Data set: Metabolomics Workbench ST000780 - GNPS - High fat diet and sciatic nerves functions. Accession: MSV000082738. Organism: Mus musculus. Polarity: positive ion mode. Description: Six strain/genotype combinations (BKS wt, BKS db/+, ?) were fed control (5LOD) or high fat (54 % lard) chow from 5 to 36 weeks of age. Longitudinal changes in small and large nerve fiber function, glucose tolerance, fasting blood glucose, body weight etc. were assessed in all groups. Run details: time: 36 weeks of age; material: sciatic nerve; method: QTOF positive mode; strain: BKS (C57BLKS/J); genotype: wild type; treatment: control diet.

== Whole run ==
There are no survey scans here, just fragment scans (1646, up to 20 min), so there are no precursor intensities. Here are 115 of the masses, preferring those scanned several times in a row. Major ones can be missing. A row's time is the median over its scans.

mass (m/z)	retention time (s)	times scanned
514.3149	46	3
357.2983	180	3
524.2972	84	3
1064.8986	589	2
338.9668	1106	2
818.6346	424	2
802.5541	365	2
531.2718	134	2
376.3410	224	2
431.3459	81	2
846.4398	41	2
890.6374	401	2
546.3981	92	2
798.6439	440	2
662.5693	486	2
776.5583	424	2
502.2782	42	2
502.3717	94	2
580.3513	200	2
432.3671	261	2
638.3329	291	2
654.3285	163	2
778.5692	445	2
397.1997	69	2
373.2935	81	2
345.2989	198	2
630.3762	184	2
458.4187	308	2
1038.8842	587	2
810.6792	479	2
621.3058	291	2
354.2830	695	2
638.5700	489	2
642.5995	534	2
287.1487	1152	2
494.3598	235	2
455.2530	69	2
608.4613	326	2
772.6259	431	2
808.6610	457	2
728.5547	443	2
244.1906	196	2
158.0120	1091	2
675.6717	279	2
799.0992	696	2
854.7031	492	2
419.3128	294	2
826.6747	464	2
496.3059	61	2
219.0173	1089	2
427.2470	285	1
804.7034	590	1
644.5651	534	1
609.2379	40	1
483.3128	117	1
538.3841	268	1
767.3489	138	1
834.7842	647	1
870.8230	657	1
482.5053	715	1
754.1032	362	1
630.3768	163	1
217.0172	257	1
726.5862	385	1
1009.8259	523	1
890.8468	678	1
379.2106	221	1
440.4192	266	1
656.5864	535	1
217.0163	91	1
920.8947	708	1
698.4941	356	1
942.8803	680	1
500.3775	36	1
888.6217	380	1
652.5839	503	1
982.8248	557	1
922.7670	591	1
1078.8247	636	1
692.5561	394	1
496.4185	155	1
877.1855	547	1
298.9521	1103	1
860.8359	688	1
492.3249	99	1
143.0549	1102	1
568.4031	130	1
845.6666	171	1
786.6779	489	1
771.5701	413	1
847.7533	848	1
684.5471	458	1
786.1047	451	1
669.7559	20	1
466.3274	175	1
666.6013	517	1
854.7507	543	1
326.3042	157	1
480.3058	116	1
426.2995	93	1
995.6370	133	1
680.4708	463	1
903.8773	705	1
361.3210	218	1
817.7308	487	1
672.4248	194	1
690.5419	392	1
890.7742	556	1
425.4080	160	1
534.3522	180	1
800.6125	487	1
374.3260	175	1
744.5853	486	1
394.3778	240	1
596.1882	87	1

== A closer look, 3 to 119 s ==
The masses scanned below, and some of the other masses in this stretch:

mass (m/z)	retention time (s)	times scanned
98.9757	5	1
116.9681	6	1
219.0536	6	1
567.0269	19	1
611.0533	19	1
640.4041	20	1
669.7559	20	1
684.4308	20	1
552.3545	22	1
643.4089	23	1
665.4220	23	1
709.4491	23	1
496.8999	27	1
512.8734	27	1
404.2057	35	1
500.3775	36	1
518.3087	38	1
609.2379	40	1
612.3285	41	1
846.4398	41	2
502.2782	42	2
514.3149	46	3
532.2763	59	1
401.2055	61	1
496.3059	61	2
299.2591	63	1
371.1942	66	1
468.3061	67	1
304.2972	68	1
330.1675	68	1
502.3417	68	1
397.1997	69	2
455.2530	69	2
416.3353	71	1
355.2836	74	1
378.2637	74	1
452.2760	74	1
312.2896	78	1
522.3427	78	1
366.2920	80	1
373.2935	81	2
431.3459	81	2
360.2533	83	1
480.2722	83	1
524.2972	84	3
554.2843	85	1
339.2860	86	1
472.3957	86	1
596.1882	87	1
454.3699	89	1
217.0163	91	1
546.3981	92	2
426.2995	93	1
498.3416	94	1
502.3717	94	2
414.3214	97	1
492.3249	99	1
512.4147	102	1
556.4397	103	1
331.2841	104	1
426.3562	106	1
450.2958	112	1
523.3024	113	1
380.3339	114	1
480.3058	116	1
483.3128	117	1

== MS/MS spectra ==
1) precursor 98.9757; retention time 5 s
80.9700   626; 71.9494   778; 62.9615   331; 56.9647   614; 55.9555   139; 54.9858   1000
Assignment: Reads as inorganic or metal-containing ion. Confidence 0.80.

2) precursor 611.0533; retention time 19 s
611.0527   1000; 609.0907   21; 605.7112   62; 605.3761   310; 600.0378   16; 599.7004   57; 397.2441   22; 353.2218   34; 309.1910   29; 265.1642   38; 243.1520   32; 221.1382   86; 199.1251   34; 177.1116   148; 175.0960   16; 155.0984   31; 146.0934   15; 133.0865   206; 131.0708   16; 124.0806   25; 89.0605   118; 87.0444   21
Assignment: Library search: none. No formula scored well. Low-mass fragments fit 89.0605 C4H9O2+, 87.0444 C4H7O2+. Often a marker: 89.0605 (polyethylene glycol unit); isomers are possible.

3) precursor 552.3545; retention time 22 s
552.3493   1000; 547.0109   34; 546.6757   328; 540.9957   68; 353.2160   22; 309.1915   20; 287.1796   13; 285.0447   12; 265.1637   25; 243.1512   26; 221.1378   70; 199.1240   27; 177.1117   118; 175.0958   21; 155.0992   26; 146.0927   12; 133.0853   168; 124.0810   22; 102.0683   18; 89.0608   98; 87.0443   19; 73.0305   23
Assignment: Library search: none. No formula scored well. Low-mass fragments fit 89.0608 C4H9O2+, 87.0443 C4H7O2+. Often a marker: 89.0608 (polyethylene glycol unit); isomers are possible.

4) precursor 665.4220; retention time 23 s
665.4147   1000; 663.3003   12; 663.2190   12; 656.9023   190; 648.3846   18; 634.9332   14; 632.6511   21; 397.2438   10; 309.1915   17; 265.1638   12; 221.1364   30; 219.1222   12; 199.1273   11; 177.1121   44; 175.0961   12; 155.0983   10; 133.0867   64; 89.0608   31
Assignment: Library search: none. No formula scored well. Low-mass fragments fit 133.0867 C6H13O3+, 89.0608 C4H9O2+. Often a marker: 133.0867 (polyethylene glycol unit), 89.0608 (polyethylene glycol unit); isomers are possible.

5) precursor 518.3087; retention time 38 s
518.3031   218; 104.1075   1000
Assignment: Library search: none. Candidate ion formulas, none certain: C29H44NO7+ 0.20. Low-mass fragments fit 104.1075 C5H14NO+. Often a marker: 104.1075 (choline); isomers are possible.

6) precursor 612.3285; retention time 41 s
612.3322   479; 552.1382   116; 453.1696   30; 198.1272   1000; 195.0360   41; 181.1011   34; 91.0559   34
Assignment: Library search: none. Candidate ion formulas, none certain: C31H51NO9P+ 0.28.

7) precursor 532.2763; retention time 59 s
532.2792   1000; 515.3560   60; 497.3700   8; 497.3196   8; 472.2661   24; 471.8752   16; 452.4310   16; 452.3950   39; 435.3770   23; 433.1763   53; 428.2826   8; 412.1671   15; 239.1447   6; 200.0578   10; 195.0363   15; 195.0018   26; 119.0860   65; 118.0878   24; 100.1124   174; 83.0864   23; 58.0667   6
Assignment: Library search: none. No formula scored well. Low-mass fragments fit 119.0860 C9H11+, 100.1124 C6H14N+, 83.0864 C6H11+.

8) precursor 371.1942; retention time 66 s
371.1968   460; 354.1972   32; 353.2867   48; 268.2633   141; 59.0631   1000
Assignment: The ion is C21H27N2O4+. This ion alone may not settle the call. Much of the strong signal is not assigned to this ion.

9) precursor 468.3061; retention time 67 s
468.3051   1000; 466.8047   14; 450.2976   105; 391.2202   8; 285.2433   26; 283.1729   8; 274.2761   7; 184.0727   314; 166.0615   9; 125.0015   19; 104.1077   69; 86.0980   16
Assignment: Fragment formulas: 450.2976 C22H45NO6P+, 184.0727 C5H15NO4P+. Level 3: LPC 14:0 | C22H46NO7P | [M+H]+. Branching and the place of the chain on the backbone are not determined.

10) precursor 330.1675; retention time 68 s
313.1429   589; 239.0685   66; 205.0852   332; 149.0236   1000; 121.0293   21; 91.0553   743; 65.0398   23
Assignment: Fragment formulas: 313.1429 C19H21O4+, 205.0852 C12H13O3+, 149.0236 C8H5O3+, 91.0553 C7H7+. [M+NH4]+ of C19H20O4: Benzyl butyl phthalate, CCCCOC(=O)c1ccccc1C(=O)OCc1ccccc1, or an isomer much like it. Confidence 0.99. Likely class: Benzene and substituted derivatives.

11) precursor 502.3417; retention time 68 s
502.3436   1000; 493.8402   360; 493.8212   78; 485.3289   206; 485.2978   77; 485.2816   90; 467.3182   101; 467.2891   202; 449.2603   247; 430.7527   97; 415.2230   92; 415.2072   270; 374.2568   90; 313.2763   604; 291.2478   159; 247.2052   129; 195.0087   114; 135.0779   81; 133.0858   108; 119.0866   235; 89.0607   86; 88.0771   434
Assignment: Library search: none. No formula scored well. Low-mass fragments fit 119.0866 C9H11+, 89.0607 C4H9O2+.

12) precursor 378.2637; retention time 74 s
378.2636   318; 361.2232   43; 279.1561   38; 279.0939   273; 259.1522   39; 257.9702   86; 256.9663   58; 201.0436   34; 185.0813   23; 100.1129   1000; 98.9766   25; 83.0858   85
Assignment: Ion C22H36NO4+, likely [M+H]+ of C22H35NO4; structure open. Confidence 0.93. Likely class: Benzene and substituted derivatives.

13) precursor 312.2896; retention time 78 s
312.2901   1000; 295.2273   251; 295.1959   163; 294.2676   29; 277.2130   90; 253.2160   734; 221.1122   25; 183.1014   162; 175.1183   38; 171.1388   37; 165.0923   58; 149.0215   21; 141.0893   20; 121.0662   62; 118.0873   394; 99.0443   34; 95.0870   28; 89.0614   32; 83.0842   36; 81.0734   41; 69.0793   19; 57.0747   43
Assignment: Assigned product ions: 253.2160 C16H29O2+, 171.1388 C10H19O2+, 118.0873 C5H12NO2+, 99.0443 C5H7O2+. Ion C19H38NO2+, likely [M]+ of C19H38NO2; structure open. Confidence 0.77.

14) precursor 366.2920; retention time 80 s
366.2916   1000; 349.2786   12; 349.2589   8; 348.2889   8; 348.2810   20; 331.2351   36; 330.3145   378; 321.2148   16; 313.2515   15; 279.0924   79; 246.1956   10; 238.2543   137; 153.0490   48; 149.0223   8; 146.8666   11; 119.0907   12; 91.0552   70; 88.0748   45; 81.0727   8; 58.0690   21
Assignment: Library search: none. No formula scored well. Low-mass fragments fit 91.0552 C7H7+, 88.0748 C4H10NO+. Often a marker: 91.0552 (benzyl or tropylium); isomers are possible.

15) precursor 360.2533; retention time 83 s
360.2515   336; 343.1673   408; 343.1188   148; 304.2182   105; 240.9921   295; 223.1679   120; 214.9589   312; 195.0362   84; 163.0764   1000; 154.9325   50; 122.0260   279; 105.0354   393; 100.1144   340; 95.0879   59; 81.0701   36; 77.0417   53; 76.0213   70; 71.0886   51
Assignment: Best ion formula, uncertain: C22H34NO3+. This scan alone may not settle the call. Much of the strong signal is not assigned to this ion.

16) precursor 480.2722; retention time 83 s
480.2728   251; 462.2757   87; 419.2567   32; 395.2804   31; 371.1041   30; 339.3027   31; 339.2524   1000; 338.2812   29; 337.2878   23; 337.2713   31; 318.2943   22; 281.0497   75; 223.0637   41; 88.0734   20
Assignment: The ion is C22H43NO8P+. Confidence 0.95. Likely class: Glycerophospholipids.

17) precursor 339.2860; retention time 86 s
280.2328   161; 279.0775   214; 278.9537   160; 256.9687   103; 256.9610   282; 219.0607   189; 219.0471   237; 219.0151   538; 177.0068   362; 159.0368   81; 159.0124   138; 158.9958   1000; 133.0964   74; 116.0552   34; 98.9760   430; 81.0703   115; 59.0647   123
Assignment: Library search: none. No formula scored well. Low-mass fragments fit 133.0964 C5H13N2O2+, 81.0703 C6H9+.

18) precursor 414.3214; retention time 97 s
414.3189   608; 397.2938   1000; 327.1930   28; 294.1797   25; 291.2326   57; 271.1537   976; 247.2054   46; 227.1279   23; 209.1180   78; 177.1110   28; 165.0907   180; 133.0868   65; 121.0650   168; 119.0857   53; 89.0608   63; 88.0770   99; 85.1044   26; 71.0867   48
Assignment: Assigned product ions: 397.2938 C23H41O5+, 271.1537 C14H23O5+, 165.0907 C10H13O2+, 121.0650 C8H9O+. Ion C23H44NO5+, likely [M+NH4]+ of C23H40O5; structure open. Confidence 0.99.
Possible structures for C23H40O5 [M+NH4]+ (probability): CCCCCCC(C)(C)c1ccc(OCCOCCOCCOCCO)cc1, p=43% | nonoxynol 4, CCCCCCCCCc1ccc(OCCOCCOCCOCCO)cc1, p=14% | CCCCCC(C)(CC)c1ccc(OCCOCCOCCOCCO)cc1, p=3% | none of these, p=40%

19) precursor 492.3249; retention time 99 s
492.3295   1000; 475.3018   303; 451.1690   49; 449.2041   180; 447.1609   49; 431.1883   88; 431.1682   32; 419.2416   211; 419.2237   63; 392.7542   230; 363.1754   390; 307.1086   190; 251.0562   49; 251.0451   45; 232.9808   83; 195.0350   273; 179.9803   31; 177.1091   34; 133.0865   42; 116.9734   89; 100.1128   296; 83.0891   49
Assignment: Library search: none. No formula scored well. Losses from the precursor: NH3 to 475.3018. Low-mass fragments fit 100.1128 C6H14N+.

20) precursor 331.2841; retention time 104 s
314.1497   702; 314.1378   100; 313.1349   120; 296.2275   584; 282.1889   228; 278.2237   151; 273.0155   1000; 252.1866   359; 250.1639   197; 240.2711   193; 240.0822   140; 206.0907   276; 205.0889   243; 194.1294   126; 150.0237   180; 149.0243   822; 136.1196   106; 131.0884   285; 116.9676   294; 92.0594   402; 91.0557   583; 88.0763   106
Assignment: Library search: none. No formula scored well. Low-mass fragments fit 88.0763 C4H10NO+.

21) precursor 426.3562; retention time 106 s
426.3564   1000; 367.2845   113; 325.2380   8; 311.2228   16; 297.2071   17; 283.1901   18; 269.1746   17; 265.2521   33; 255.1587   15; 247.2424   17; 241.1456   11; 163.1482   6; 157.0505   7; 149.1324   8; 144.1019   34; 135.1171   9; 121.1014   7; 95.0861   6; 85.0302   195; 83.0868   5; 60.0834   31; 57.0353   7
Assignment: Losses: C3H9N (trimethylamine) to 367.2845. Lipid CAR 18:1 (C25H47NO4, [M+H]+), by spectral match. Compound class: acylcarnitine.

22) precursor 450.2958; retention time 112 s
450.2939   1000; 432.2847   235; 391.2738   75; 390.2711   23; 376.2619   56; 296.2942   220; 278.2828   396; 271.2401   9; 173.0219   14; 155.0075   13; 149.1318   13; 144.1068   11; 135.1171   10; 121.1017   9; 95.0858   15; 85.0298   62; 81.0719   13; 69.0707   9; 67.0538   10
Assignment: Peaks explained: 432.2847 C22H43NO5P+, 278.2828 C19H36N+. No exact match. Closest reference: LPE O-18:2 ([M+H]+ 464.3136), shifted by -14.0157 (-CH2). (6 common, 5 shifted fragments) So [M+H]+ of C22H44NO6P. The formula is firmer than the structure.

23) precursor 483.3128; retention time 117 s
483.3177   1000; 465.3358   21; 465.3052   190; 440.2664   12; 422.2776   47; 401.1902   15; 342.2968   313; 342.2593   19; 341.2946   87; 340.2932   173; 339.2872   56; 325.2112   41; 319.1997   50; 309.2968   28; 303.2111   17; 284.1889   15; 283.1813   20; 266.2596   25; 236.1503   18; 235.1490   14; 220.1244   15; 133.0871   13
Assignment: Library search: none. No formula scored well. Losses from the precursor: H2O to 465.3052, C2H8NO4P to 342.2968.

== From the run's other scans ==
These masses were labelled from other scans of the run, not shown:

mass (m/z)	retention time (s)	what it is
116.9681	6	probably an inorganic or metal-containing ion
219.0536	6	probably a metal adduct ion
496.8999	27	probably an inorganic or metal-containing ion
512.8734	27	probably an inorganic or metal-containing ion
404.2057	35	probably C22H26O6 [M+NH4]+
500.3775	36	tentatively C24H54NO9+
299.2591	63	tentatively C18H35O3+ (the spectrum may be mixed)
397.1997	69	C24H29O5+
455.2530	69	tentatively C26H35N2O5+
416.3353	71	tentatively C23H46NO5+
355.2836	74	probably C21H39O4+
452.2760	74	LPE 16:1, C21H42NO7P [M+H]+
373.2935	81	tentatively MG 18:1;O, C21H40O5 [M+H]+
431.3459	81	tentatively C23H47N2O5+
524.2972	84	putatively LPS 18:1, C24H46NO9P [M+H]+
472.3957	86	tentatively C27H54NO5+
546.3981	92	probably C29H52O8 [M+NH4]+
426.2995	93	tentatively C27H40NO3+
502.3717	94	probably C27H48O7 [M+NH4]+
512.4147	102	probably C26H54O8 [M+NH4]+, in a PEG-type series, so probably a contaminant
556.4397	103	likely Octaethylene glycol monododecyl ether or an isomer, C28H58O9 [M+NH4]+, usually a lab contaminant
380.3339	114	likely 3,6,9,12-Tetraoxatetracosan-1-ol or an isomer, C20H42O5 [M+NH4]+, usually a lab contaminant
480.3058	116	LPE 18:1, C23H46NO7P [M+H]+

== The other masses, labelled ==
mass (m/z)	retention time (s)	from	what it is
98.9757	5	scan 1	probably an inorganic or metal-containing ion
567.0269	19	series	likely an ethoxylated polymer, one of a series 44.026 Da apart in neutral mass
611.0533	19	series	likely an ethoxylated polymer, one of a series 44.026 Da apart in neutral mass
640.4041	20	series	likely an ethoxylated polymer, one of a series 44.026 Da apart in neutral mass
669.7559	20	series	likely an ethoxylated polymer, one of a series 44.026 Da apart in neutral mass
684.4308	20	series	likely an ethoxylated polymer, one of a series 44.026 Da apart in neutral mass
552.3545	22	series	likely an ethoxylated polymer, one of a series 44.026 Da apart in neutral mass
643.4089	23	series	likely an ethoxylated polymer, one of a series 44.026 Da apart in neutral mass
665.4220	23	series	likely an ethoxylated polymer, one of a series 44.026 Da apart in neutral mass
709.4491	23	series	likely an ethoxylated polymer, one of a series 44.026 Da apart in neutral mass
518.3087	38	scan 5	unknown
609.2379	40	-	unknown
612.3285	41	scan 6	unknown
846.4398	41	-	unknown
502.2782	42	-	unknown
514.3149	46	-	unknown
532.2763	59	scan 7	unknown
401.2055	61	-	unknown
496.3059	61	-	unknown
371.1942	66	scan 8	probably C21H27N2O4+ (the spectrum may be mixed)
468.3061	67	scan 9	LPC 14:0, C22H46NO7P [M+H]+
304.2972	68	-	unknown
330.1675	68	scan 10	Benzyl butyl phthalate or an isomer, C19H20O4 [M+NH4]+, usually a lab contaminant
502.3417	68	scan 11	unknown
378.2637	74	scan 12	probably C22H35NO4 [M+H]+
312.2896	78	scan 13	probably C19H38NO2 [M]+
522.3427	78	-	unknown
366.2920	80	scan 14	unknown
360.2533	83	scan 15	tentatively C22H34NO3+ (the spectrum may be mixed)
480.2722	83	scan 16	C22H43NO8P+
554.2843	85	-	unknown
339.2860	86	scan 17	unknown
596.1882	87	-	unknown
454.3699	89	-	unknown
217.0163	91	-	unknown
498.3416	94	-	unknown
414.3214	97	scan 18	probably C23H40O5 [M+NH4]+
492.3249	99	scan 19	unknown
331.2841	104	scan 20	unknown
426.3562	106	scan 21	putatively CAR 18:1, C25H47NO4 [M+H]+
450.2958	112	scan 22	probably C22H44NO6P [M+H]+
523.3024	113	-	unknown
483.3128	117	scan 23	unknown